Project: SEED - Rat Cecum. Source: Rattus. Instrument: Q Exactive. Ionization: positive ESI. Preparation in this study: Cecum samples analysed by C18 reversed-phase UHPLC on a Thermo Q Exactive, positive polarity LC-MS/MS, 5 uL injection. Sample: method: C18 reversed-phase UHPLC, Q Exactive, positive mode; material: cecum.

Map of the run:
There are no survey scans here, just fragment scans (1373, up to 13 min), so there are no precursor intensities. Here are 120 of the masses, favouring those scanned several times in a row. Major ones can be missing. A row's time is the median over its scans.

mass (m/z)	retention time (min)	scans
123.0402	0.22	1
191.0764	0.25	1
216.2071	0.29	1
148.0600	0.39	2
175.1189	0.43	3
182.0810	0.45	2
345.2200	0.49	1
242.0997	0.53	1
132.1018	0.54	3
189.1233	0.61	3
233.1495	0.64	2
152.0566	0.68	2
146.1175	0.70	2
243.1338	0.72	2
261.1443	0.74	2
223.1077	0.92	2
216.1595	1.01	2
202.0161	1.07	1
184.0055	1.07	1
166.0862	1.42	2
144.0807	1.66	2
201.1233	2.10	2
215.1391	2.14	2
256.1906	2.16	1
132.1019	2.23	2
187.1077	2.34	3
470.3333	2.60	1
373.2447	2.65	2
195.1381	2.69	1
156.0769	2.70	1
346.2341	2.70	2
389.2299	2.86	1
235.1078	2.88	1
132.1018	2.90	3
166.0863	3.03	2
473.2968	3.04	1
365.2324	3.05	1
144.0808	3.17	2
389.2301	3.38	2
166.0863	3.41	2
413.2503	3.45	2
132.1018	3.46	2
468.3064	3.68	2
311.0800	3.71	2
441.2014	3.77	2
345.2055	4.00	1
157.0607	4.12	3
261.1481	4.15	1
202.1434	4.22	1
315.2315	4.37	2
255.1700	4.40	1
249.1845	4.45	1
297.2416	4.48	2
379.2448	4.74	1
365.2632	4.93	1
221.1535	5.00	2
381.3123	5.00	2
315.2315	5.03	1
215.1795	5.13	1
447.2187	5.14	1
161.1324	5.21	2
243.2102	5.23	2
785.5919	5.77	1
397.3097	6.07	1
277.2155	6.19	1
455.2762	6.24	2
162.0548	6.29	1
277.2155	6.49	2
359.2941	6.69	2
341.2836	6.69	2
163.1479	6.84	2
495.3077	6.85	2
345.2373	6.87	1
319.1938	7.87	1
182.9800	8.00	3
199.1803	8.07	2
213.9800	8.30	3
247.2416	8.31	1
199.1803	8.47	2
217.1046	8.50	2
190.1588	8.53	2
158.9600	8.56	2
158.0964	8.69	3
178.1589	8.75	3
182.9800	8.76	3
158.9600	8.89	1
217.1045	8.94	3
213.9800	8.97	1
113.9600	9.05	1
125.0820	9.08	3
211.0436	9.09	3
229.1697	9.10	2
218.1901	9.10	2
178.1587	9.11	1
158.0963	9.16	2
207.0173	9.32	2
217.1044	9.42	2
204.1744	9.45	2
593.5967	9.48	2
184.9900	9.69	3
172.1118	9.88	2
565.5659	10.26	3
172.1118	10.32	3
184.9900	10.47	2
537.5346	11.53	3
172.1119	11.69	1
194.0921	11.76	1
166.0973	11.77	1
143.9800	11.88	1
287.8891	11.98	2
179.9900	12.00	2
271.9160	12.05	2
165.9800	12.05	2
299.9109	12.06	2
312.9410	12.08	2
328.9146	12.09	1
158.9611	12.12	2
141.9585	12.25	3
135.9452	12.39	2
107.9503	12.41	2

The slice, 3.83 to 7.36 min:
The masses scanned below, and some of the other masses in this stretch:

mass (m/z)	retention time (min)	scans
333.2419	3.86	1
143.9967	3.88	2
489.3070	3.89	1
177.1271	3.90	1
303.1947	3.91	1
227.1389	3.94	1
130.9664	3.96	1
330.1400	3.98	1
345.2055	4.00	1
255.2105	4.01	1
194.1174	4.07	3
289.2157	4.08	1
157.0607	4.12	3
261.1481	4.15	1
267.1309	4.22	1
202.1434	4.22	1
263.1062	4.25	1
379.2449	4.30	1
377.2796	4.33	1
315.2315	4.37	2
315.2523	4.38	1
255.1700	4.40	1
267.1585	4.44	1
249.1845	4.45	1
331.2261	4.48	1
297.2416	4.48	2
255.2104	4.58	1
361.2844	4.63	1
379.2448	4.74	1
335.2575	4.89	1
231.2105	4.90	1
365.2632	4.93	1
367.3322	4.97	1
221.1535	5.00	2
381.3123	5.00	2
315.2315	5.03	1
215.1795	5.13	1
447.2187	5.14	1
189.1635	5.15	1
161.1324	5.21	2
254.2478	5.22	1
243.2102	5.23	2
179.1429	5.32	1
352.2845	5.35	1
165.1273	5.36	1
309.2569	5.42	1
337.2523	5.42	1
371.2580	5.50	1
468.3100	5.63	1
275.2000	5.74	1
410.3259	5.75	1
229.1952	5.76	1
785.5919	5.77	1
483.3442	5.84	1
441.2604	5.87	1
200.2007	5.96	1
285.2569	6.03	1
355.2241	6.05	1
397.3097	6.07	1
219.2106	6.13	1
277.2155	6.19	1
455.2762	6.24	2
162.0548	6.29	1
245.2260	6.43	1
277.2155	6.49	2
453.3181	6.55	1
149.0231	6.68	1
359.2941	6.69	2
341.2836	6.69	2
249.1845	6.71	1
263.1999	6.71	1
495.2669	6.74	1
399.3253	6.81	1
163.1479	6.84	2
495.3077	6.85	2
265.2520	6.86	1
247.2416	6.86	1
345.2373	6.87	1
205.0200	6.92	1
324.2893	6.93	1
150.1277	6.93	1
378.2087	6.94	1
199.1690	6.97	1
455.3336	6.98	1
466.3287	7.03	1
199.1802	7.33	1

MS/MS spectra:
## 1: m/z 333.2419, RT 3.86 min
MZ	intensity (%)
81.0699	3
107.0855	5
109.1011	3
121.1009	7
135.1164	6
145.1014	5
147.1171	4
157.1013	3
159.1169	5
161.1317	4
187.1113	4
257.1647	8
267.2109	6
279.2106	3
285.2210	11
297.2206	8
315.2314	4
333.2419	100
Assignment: Tentatively Alfaxalone, CC(=O)C1CCC2C3CCC4CC(O)CCC4(C)C3C(=O)CC12C or a related isomer (C21H32O3, [M+H]+). Estimated probability 0.62. Class: Steroids and steroid derivatives.
Candidates for C21H32O3 [M+H]+, with the chance of each: Alfaxalone, CC(=O)C1CCC2C3CCC4CC(O)CCC4(C)C3C(=O)CC12C, p=0.47 | CC(=O)C1CCC2C3CCC4CC(O)CCC4(C)C3C3OC3C12C, p=0.06 | none of these, p=0.47
Assigned peaks: 333.2419 C21H33O3+ precursor | 315.2314 C21H31O2+ | 297.2206 C21H29O+ | 285.2210 C20H29O+ | 279.2106 C21H27+ | 267.2109 C20H27+ | 187.1113 C13H15O+ | 161.1317 C12H17+ | 159.1169 C12H15+ | 157.1013 C12H13+ | 147.1171 C11H15+ | 145.1014 C11H13+ | 135.1164 C10H15+ | 121.1009 C9H13+ | 109.1011 C8H13+ | 107.0855 C8H11+ | 81.0699 C6H9+

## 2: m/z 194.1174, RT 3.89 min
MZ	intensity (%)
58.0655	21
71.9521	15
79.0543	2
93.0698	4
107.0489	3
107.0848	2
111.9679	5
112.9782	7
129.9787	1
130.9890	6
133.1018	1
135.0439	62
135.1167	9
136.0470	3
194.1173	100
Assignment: Ion C11H16NO2+, likely [M]+ of C11H16NO2; structure open. Estimated probability 0.80.
Candidates for C11H16NO2 [M]+, with the chance of each: (4-carboxyphenyl)methyl-trimethylazanium, C[N+](C)(C)Cc1ccc(C(=O)O)cc1, p=0.48 | (3-carboxyphenyl)methyl-trimethylazanium, C[N+](C)(C)Cc1cccc(C(=O)O)c1, p=0.03 | none of these, p=0.49
Assigned peaks: 194.1173 C11H16NO2+ precursor | 135.1167 C10H15+ | 135.0439 C8H7O2+ | 107.0489 C7H7O+ | 93.0698 C7H9+ | 58.0655 C3H8N+

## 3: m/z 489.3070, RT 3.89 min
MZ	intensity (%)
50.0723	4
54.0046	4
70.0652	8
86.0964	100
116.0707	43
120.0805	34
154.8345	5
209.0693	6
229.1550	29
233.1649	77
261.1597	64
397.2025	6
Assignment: Ion C26H41N4O5+, likely [M+H]+ of C26H40N4O5; structure open. Estimated probability 0.98. Class: Polypeptides.
Candidates for C26H40N4O5 [M+H]+, with the chance of each: CCC(C)C(N)C(=O)NC(Cc1ccccc1)C(=O)NC(C(=O)N1CCCC1C(=O)O)C(C)CC (in silico), p=0.09 | CCC(C)C(N)C(=O)NC(Cc1ccccc1)C(=O)NC(CC(C)C)C(=O)N1CCCC1C(=O)O (in silico), p=0.03 | CCC(C)C(NC(=O)C(Cc1ccccc1)NC(=O)C(N)CC(C)C)C(=O)N1CCCC1C(=O)O (in silico), p=0.03 | none of these, p=0.85
Assigned peaks: 261.1597 C15H21N2O2+ | 233.1649 C14H21N2O+ | 229.1550 C11H21N2O3+ | 120.0805 C8H10N+ | 116.0707 C5H10NO2+ | 86.0964 C5H12N+ | 70.0652 C4H8N+

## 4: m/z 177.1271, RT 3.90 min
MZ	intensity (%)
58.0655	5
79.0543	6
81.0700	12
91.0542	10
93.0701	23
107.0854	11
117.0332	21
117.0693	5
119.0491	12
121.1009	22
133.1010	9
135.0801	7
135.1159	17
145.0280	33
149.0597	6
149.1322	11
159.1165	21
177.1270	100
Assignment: The ion is C12H17O+. Possibly formed in the source. Estimated probability 1.00.
Assigned peaks: 177.1270 C12H17O+ precursor | 159.1165 C12H15+ | 149.1322 C11H17+ | 135.1159 C10H15+ | 135.0801 C9H11O+ | 133.1010 C10H13+ | 121.1009 C9H13+ | 119.0491 C8H7O+ | 117.0693 C9H9+ | 107.0854 C8H11+ | 93.0701 C7H9+ | 91.0542 C7H7+ | 81.0700 C6H9+ | 79.0543 C6H7+

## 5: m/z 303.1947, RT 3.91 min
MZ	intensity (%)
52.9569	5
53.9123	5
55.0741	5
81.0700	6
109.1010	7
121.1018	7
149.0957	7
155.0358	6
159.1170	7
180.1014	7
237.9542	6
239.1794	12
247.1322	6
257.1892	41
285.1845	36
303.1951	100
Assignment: The ion is C19H27O3+. Estimated probability 0.99.
Assigned peaks: 303.1951 C19H27O3+ precursor | 285.1845 C19H25O2+ | 257.1892 C18H25O+ | 247.1322 C15H19O3+ | 239.1794 C18H23+ | 159.1170 C12H15+ | 149.0957 C10H13O+ | 121.1018 C9H13+ | 109.1010 C8H13+ | 81.0700 C6H9+

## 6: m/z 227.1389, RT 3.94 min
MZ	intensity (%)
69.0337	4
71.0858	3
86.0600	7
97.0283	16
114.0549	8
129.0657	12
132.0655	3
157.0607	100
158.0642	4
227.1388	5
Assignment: Likely pentobarbital, CCCC(C)C1(CC)C(=O)NC(=O)NC1=O (C11H18N2O3, [M+H]+). Estimated probability 0.74. Class: Azolidines.
Candidates for C11H18N2O3 [M+H]+, with the chance of each: pentobarbital, CCCC(C)C1(CC)C(=O)NC(=O)NC1=O, p=0.74 | none of these, p=0.26
Assigned peaks: 227.1388 C11H19N2O3+ precursor | 157.0607 C6H9N2O3+ from *C1(CC)C(=O)NC(=O)NC1=O | 129.0657 C5H9N2O2+ | 114.0549 C5H8NO2+ | 97.0283 C5H5O2+ | 86.0600 C4H8NO+ | 69.0337 C4H5O+

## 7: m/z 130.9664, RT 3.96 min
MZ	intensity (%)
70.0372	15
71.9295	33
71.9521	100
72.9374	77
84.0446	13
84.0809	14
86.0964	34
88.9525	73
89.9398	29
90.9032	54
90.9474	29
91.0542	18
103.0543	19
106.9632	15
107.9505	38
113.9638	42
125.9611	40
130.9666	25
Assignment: Reads as inorganic or metal-containing ion. Estimated probability 0.80.

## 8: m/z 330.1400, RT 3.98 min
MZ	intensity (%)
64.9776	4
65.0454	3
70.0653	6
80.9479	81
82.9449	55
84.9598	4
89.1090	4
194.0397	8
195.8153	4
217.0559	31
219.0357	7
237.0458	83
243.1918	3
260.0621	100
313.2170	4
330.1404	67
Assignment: The ion is C12H20N5O6+. Another ion of the same compound would help confirm this. Much of the strong signal is not assigned to this ion.

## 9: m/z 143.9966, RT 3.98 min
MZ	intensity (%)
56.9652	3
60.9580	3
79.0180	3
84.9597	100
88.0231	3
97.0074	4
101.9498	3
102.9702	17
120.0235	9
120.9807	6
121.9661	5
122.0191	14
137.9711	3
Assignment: Reads as inorganic or metal-containing ion. Estimated probability 0.80.

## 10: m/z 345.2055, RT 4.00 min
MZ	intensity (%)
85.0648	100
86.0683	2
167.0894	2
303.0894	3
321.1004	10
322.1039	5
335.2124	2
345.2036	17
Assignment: The ion is C21H29O4+. A better scan would help confirm this. Estimated probability 0.97.
Assigned peaks: 345.2036 C21H29O4+ precursor | 85.0648 C5H9O+

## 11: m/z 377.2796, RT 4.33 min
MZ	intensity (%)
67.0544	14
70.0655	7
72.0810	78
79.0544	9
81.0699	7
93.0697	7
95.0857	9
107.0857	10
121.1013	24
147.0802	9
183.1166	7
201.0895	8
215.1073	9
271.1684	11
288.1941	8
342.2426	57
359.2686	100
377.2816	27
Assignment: Ion C22H37N2O3+, likely [M+H]+ of C22H36N2O3; structure open. Estimated probability 0.91.
Assigned peaks: 377.2816 C22H37N2O3+ precursor | 359.2686 C22H35N2O2+ | 342.2426 C22H32NO2+ | 183.1166 C14H15+ | 147.0802 C10H11O+ | 121.1013 C9H13+ | 107.0857 C8H11+ | 95.0857 C7H11+ | 93.0697 C7H9+ | 81.0699 C6H9+ | 79.0544 C6H7+ | 72.0810 C4H10N+ | 70.0655 C4H8N+ | 67.0544 C5H7+

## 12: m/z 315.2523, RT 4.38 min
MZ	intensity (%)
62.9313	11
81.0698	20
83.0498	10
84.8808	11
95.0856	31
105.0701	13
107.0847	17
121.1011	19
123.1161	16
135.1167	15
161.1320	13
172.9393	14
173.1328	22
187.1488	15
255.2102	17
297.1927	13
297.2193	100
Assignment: Tentative composition C18H35O4+.

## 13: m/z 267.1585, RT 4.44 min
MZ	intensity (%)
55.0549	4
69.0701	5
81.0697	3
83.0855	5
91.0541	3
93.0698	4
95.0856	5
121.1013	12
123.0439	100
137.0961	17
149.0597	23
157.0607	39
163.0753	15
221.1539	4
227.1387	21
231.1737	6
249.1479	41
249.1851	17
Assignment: Tentative composition C15H23O4+. Estimated probability 0.53.
Candidates for C15H22O4 [M+H]+, with the chance of each: O=C(O)CCCCCCCCc1ccc(O)c(O)c1, p=0.14 | none of these, p=0.86
Assigned peaks: 249.1479 C15H21O3+ | 163.0753 C10H11O2+ | 149.0597 C9H9O2+ | 137.0961 C9H13O+ | 123.0439 C7H7O2+ | 121.1013 C9H13+ | 95.0856 C7H11+ | 83.0855 C6H11+ | 69.0701 C5H9+ | 55.0549 C4H7+

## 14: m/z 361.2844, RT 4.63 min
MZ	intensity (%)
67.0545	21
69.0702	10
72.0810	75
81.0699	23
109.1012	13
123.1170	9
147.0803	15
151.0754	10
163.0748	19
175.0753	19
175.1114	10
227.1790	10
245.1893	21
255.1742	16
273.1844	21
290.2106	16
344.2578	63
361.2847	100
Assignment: The ion is C22H37N2O2+. Estimated probability 0.99.
Assigned peaks: 361.2847 C22H37N2O2+ precursor | 344.2578 C22H34NO2+ | 290.2106 C18H28NO2+ | 273.1844 C18H25O2+ | 245.1893 C17H25O+ | 227.1790 C17H23+ | 175.1114 C12H15O+ | 175.0753 C11H11O2+ | 163.0748 C10H11O2+ | 151.0754 C9H11O2+ | 147.0803 C10H11O+ | 123.1170 C9H15+ | 109.1012 C8H13+ | 81.0699 C6H9+ | 72.0810 C4H10N+ | 69.0702 C5H9+ | 67.0545 C5H7+

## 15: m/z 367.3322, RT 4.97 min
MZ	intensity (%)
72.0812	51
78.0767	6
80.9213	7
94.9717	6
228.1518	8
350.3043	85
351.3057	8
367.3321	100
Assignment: Tentatively the lipid FA 18:2;O amide of putrescine (C22H42N2O2, [M+H]+). Estimated probability 0.67.
Assigned peaks: 367.3321 C22H43N2O2+ precursor | 350.3043 C22H40NO2+ | 72.0812 C4H10N+

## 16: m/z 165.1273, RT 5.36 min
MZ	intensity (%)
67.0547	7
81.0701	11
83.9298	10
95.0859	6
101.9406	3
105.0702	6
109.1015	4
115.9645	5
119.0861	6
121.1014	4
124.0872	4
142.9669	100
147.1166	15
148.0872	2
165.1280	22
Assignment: The ion is C11H17O+. A better scan would help confirm this. Much of the strong signal is not assigned to this ion.

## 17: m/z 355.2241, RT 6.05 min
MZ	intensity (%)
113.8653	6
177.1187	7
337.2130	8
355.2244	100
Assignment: Tentative composition C21H32NaO3+.

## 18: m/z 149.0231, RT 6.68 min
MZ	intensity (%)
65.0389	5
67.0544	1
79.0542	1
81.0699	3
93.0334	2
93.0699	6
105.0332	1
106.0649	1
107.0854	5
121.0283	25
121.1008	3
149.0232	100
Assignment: The ion is C8H5O3+. Estimated probability 1.00.
Assigned peaks: 149.0232 C8H5O3+ precursor | 121.0283 C7H5O2+ | 93.0334 C6H5O+ | 65.0389 C5H5+

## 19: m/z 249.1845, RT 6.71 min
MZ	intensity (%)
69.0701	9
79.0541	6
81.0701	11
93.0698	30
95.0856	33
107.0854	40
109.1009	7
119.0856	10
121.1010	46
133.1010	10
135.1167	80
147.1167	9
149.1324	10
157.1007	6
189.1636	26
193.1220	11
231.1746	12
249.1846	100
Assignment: The ion is C16H25O2+. Estimated probability 1.00.
Assigned peaks: 249.1846 C16H25O2+ precursor | 231.1746 C16H23O+ | 193.1220 C12H17O2+ | 189.1636 C14H21+ | 149.1324 C11H17+ | 147.1167 C11H15+ | 135.1167 C10H15+ | 133.1010 C10H13+ | 121.1010 C9H13+ | 119.0856 C9H11+ | 109.1009 C8H13+ | 107.0854 C8H11+ | 95.0856 C7H11+ | 93.0698 C7H9+ | 81.0701 C6H9+ | 79.0541 C6H7+ | 69.0701 C5H9+

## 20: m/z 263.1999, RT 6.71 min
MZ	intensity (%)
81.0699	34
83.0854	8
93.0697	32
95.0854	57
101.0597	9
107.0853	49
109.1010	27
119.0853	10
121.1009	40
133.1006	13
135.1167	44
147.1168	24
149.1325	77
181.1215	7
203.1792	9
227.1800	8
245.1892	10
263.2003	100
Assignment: The ion is C17H27O2+. Estimated probability 1.00.
Assigned peaks: 263.2003 C17H27O2+ precursor | 245.1892 C17H25O+ | 227.1800 C17H23+ | 203.1792 C15H23+ | 181.1215 C11H17O2+ | 149.1325 C11H17+ | 147.1168 C11H15+ | 135.1167 C10H15+ | 133.1006 C10H13+ | 121.1009 C9H13+ | 119.0853 C9H11+ | 109.1010 C8H13+ | 107.0853 C8H11+ | 101.0597 C5H9O2+ | 95.0854 C7H11+ | 93.0697 C7H9+ | 83.0854 C6H11+ | 81.0699 C6H9+

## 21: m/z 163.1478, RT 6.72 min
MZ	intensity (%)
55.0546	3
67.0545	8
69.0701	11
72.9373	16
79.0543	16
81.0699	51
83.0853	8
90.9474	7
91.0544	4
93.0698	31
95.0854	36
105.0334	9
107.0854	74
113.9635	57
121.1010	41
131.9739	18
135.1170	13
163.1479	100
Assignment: The ion is C12H19+. Estimated probability 0.99.
Assigned peaks: 163.1479 C12H19+ precursor | 135.1170 C10H15+ | 121.1010 C9H13+ | 107.0854 C8H11+ | 95.0854 C7H11+ | 93.0698 C7H9+ | 91.0544 C7H7+ | 83.0853 C6H11+ | 81.0699 C6H9+ | 79.0543 C6H7+ | 69.0701 C5H9+ | 67.0545 C5H7+ | 55.0546 C4H7+

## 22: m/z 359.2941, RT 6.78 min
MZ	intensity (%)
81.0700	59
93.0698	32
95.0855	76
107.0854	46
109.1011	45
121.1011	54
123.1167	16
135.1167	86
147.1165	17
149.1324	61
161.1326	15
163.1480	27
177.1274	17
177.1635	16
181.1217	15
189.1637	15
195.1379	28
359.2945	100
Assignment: Level 2: Lithocholic acid | C24H40O3 | [M+H-H2O]+ | CC(CCC(=O)O)C1CCC2C3CCC4CC(O)CCC4(C)C3CCC12C. Belongs to Lipids and lipid-like molecules > Steroids and steroid derivatives.
Assigned peaks: 359.2945 C24H39O2+ precursor | 195.1379 C12H19O2+ | 189.1637 C14H21+ | 181.1217 C11H17O2+ | 177.1635 C13H21+ | 177.1274 C12H17O+ | 163.1480 C12H19+ | 161.1326 C12H17+ | 149.1324 C11H17+ | 147.1165 C11H15+ | 135.1167 C10H15+ | 123.1167 C9H15+ | 121.1011 C9H13+ | 109.1011 C8H13+ | 107.0854 C8H11+ | 95.0855 C7H11+ | 93.0698 C7H9+ | 81.0700 C6H9+

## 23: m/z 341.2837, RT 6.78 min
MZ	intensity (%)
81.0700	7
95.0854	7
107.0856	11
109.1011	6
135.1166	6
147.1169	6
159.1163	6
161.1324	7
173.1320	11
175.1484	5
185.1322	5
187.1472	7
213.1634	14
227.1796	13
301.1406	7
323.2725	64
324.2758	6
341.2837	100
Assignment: The ion is C24H37O+. Estimated probability 1.00.
Assigned peaks: 341.2837 C24H37O+ precursor | 323.2725 C24H35+ | 227.1796 C17H23+ | 213.1634 C16H21+ | 187.1472 C14H19+ | 185.1322 C14H17+ | 175.1484 C13H19+ | 173.1320 C13H17+ | 161.1324 C12H17+ | 159.1163 C12H15+ | 147.1169 C11H15+ | 135.1166 C10H15+ | 109.1011 C8H13+ | 107.0856 C8H11+ | 95.0854 C7H11+ | 81.0700 C6H9+

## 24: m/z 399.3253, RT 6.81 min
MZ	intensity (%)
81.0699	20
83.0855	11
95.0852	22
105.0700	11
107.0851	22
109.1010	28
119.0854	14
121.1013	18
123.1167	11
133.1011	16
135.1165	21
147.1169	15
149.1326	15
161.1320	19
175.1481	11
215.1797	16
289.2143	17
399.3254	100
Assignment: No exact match. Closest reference: ChenoDeoxyCholic acid, CC(CCC(=O)O)C1CCC2C3C(O)CC4CC(O)CCC4(C)C3CCC12C ([M+H-2H2O]+ 357.2788), shifted by +42.0470 (+C3H6). (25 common, 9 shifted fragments) That gives C27H43O2+. The scaffold is a hypothesis.
Assigned peaks: 399.3254 C27H43O2+ precursor | 215.1797 C16H23+ | 175.1481 C13H19+ | 161.1320 C12H17+ | 149.1326 C11H17+ | 147.1169 C11H15+ | 135.1165 C10H15+ | 133.1011 C10H13+ | 123.1167 C9H15+ | 121.1013 C9H13+ | 119.0854 C9H11+ | 109.1010 C8H13+ | 107.0851 C8H11+ | 105.0700 C8H9+ | 95.0852 C7H11+ | 83.0855 C6H11+ | 81.0699 C6H9+

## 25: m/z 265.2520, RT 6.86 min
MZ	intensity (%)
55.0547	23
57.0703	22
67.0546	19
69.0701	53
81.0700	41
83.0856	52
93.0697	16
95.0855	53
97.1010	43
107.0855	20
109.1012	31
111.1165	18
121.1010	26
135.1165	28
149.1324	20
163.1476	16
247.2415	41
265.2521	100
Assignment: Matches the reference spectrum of FA 18:1: C18H34O2, ion [M+H-H2O]+. Compound class: fatty acid.
Assigned peaks: 265.2521 C18H33O+ precursor | 247.2415 C18H31+ | 163.1476 C12H19+ | 149.1324 C11H17+ | 135.1165 C10H15+ | 121.1010 C9H13+ | 111.1165 C8H15+ | 109.1012 C8H13+ | 107.0855 C8H11+ | 97.1010 C7H13+ | 95.0855 C7H11+ | 93.0697 C7H9+ | 83.0856 C6H11+ | 81.0700 C6H9+ | 69.0701 C5H9+ | 67.0546 C5H7+ | 57.0703 C4H9+ | 55.0547 C4H7+

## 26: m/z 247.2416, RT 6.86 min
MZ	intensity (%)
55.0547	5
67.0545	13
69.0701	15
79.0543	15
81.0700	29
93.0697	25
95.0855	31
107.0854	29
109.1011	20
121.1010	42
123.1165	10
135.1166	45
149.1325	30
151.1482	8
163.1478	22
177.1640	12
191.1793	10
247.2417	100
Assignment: Elutes with scan 25, and together they fit one molecule, C18H34O2, as [M+H-H2O]+ there and [M+H-2H2O]+ here. That would make the ion C18H31+.
Assigned peaks: 247.2417 C18H31+ precursor | 191.1793 C14H23+ | 177.1640 C13H21+ | 163.1478 C12H19+ | 151.1482 C11H19+ | 149.1325 C11H17+ | 135.1166 C10H15+ | 123.1165 C9H15+ | 121.1010 C9H13+ | 109.1011 C8H13+ | 107.0854 C8H11+ | 95.0855 C7H11+ | 93.0697 C7H9+ | 81.0700 C6H9+ | 79.0543 C6H7+ | 69.0701 C5H9+ | 67.0545 C5H7+ | 55.0547 C4H7+

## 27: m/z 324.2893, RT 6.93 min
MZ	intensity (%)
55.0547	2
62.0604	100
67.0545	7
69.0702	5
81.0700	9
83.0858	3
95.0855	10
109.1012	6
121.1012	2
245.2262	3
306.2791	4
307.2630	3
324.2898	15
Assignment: [M+H]+ of NAE 18:2, C20H37NO2. Estimated probability 0.99.
Assigned peaks: 324.2898 C20H38NO2+ precursor | 109.1012 C8H13+ | 95.0855 C7H11+ | 81.0700 C6H9+ | 69.0702 C5H9+ | 67.0545 C5H7+ | 62.0604 C2H8NO+

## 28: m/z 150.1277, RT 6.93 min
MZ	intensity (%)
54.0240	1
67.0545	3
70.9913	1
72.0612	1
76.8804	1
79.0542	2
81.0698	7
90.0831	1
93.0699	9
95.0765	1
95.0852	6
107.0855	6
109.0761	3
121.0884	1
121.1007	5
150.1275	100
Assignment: The ion is C10H16N+. Estimated probability 1.00.
Assigned peaks: 150.1275 C10H16N+ precursor | 121.1007 C9H13+ | 121.0884 C8H11N+• | 107.0855 C8H11+ | 95.0852 C7H11+ | 93.0699 C7H9+ | 81.0698 C6H9+ | 79.0542 C6H7+ | 67.0545 C5H7+

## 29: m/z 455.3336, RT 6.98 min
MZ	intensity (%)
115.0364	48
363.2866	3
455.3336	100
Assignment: The ion is C24H48NaO6+. Estimated probability 0.99. Class: Fatty Acyls.
Assigned peaks: 455.3336 C24H48NaO6+ precursor | 363.2866 C21H40NaO3+ | 115.0364 C3H8NaO3+

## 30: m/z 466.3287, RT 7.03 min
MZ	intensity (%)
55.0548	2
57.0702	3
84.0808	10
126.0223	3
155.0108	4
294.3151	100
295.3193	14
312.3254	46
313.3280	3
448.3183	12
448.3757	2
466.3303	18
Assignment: Ion C23H49NO6P+, likely [M+H]+ of C23H48NO6P; structure open. Estimated probability 0.97. Class: Glycerophospholipids.
Candidates for C23H48NO6P [M+H]+, with the chance of each: CCCCCCCCC=CCCCCCCCCNCCOP(=O)(O)OCC(O)CO (in silico), p=0.09 | none of these, p=0.91
Assigned peaks: 466.3303 C23H49NO6P+ precursor | 448.3183 C23H47NO5P+ | 312.3254 C20H42NO+ | 294.3151 C20H40N+ | 84.0808 C5H10N+

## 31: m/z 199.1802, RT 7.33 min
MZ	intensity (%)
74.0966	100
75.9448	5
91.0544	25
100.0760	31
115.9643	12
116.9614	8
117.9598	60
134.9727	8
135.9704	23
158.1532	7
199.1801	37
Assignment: Ion C11H23N2O+, likely [M+H]+ of C11H22N2O; structure open. Estimated probability 0.95. Class: Organic carbonic acids and derivatives.
Candidates for C11H22N2O [M+H]+, with the chance of each: 3-cyclohexyl-1,1-diethylurea, CCN(CC)C(=O)NC1CCCCC1, p=0.38 | none of these, p=0.62
Assigned peaks: 199.1801 C11H23N2O+ precursor | 158.1532 C9H20NO+ | 100.0760 C5H10NO+ | 91.0544 C7H7+ | 74.0966 C4H12N+

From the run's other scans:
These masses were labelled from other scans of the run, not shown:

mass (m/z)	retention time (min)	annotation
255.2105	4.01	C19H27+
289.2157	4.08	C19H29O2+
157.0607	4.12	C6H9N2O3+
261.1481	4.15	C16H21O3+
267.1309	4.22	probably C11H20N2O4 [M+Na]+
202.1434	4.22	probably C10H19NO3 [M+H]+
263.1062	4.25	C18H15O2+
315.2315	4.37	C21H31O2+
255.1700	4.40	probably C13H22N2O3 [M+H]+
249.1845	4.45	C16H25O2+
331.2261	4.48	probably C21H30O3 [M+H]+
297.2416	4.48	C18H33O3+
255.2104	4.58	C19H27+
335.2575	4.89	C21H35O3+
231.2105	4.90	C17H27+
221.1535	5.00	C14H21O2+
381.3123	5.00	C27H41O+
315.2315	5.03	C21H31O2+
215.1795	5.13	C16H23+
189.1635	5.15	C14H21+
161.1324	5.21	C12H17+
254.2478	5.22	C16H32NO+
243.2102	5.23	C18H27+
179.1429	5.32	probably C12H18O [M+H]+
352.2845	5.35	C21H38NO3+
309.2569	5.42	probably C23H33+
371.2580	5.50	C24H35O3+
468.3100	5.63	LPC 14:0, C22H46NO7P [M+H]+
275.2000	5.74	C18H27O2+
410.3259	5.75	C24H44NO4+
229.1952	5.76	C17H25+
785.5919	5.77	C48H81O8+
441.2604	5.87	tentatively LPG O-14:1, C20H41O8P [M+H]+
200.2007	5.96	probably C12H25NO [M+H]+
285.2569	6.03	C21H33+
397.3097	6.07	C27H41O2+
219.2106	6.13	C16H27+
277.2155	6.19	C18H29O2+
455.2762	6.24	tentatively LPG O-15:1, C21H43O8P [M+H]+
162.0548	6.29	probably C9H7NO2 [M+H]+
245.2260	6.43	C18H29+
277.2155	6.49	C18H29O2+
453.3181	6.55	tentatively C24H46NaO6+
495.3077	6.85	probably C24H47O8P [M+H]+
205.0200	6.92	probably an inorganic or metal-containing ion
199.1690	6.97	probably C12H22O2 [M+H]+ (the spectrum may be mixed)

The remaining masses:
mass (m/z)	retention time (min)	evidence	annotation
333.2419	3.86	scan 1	tentatively Alfaxalone or an isomer, C21H32O3 [M+H]+
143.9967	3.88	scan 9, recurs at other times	probably an inorganic or metal-containing ion (perhaps background, or a peak's tail)
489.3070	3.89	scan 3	probably C26H40N4O5 [M+H]+
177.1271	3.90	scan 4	C12H17O+
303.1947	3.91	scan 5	C19H27O3+
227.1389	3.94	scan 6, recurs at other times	likely pentobarbital, C11H18N2O3 [M+H]+ (perhaps background, or a peak's tail)
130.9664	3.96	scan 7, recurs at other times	probably an inorganic or metal-containing ion (perhaps background, or a peak's tail)
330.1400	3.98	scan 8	probably C12H20N5O6+ (the spectrum may be mixed)
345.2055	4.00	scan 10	probably C21H29O4+
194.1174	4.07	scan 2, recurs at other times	probably C11H16NO2 [M]+ (perhaps background, or a peak's tail)
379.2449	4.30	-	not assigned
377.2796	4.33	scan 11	probably C22H36N2O3 [M+H]+
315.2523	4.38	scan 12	tentatively C18H35O4+
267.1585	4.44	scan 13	tentatively C15H23O4+
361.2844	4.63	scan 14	C22H37N2O2+
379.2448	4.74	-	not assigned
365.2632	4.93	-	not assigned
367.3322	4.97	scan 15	tentatively FA 18:2;O amide of putrescine, C22H42N2O2 [M+H]+
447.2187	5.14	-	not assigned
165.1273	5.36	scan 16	probably C11H17O+ (the spectrum may be mixed)
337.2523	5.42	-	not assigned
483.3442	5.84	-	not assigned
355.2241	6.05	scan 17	tentatively C21H32NaO3+
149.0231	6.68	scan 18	C8H5O3+
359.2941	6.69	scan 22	putatively Lithocholic acid, C24H40O3 [M+H-H2O]+
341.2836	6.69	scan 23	C24H37O+
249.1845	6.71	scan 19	C16H25O2+
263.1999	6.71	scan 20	C17H27O2+
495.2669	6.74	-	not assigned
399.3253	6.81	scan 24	C27H43O2+
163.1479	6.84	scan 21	C12H19+
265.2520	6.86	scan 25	putatively FA 18:1, C18H34O2 [M+H-H2O]+
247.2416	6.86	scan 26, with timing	probably [M+H-2H2O]+ of the molecule that gives 265.2520 (putatively FA 18:1)
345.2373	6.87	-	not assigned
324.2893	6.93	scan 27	NAE 18:2, C20H37NO2 [M+H]+
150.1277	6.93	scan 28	C10H16N+
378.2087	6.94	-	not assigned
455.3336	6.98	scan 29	C24H48NaO6+
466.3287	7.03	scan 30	probably C23H48NO6P [M+H]+
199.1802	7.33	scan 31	probably C11H22N2O [M+H]+

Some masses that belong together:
- At 6.86 min, 2 masses probably come from one molecule, putatively FA 18:1 (C18H34O2): 265.2520 [M+H-H2O]+ and 247.2416 [M+H-2H2O]+.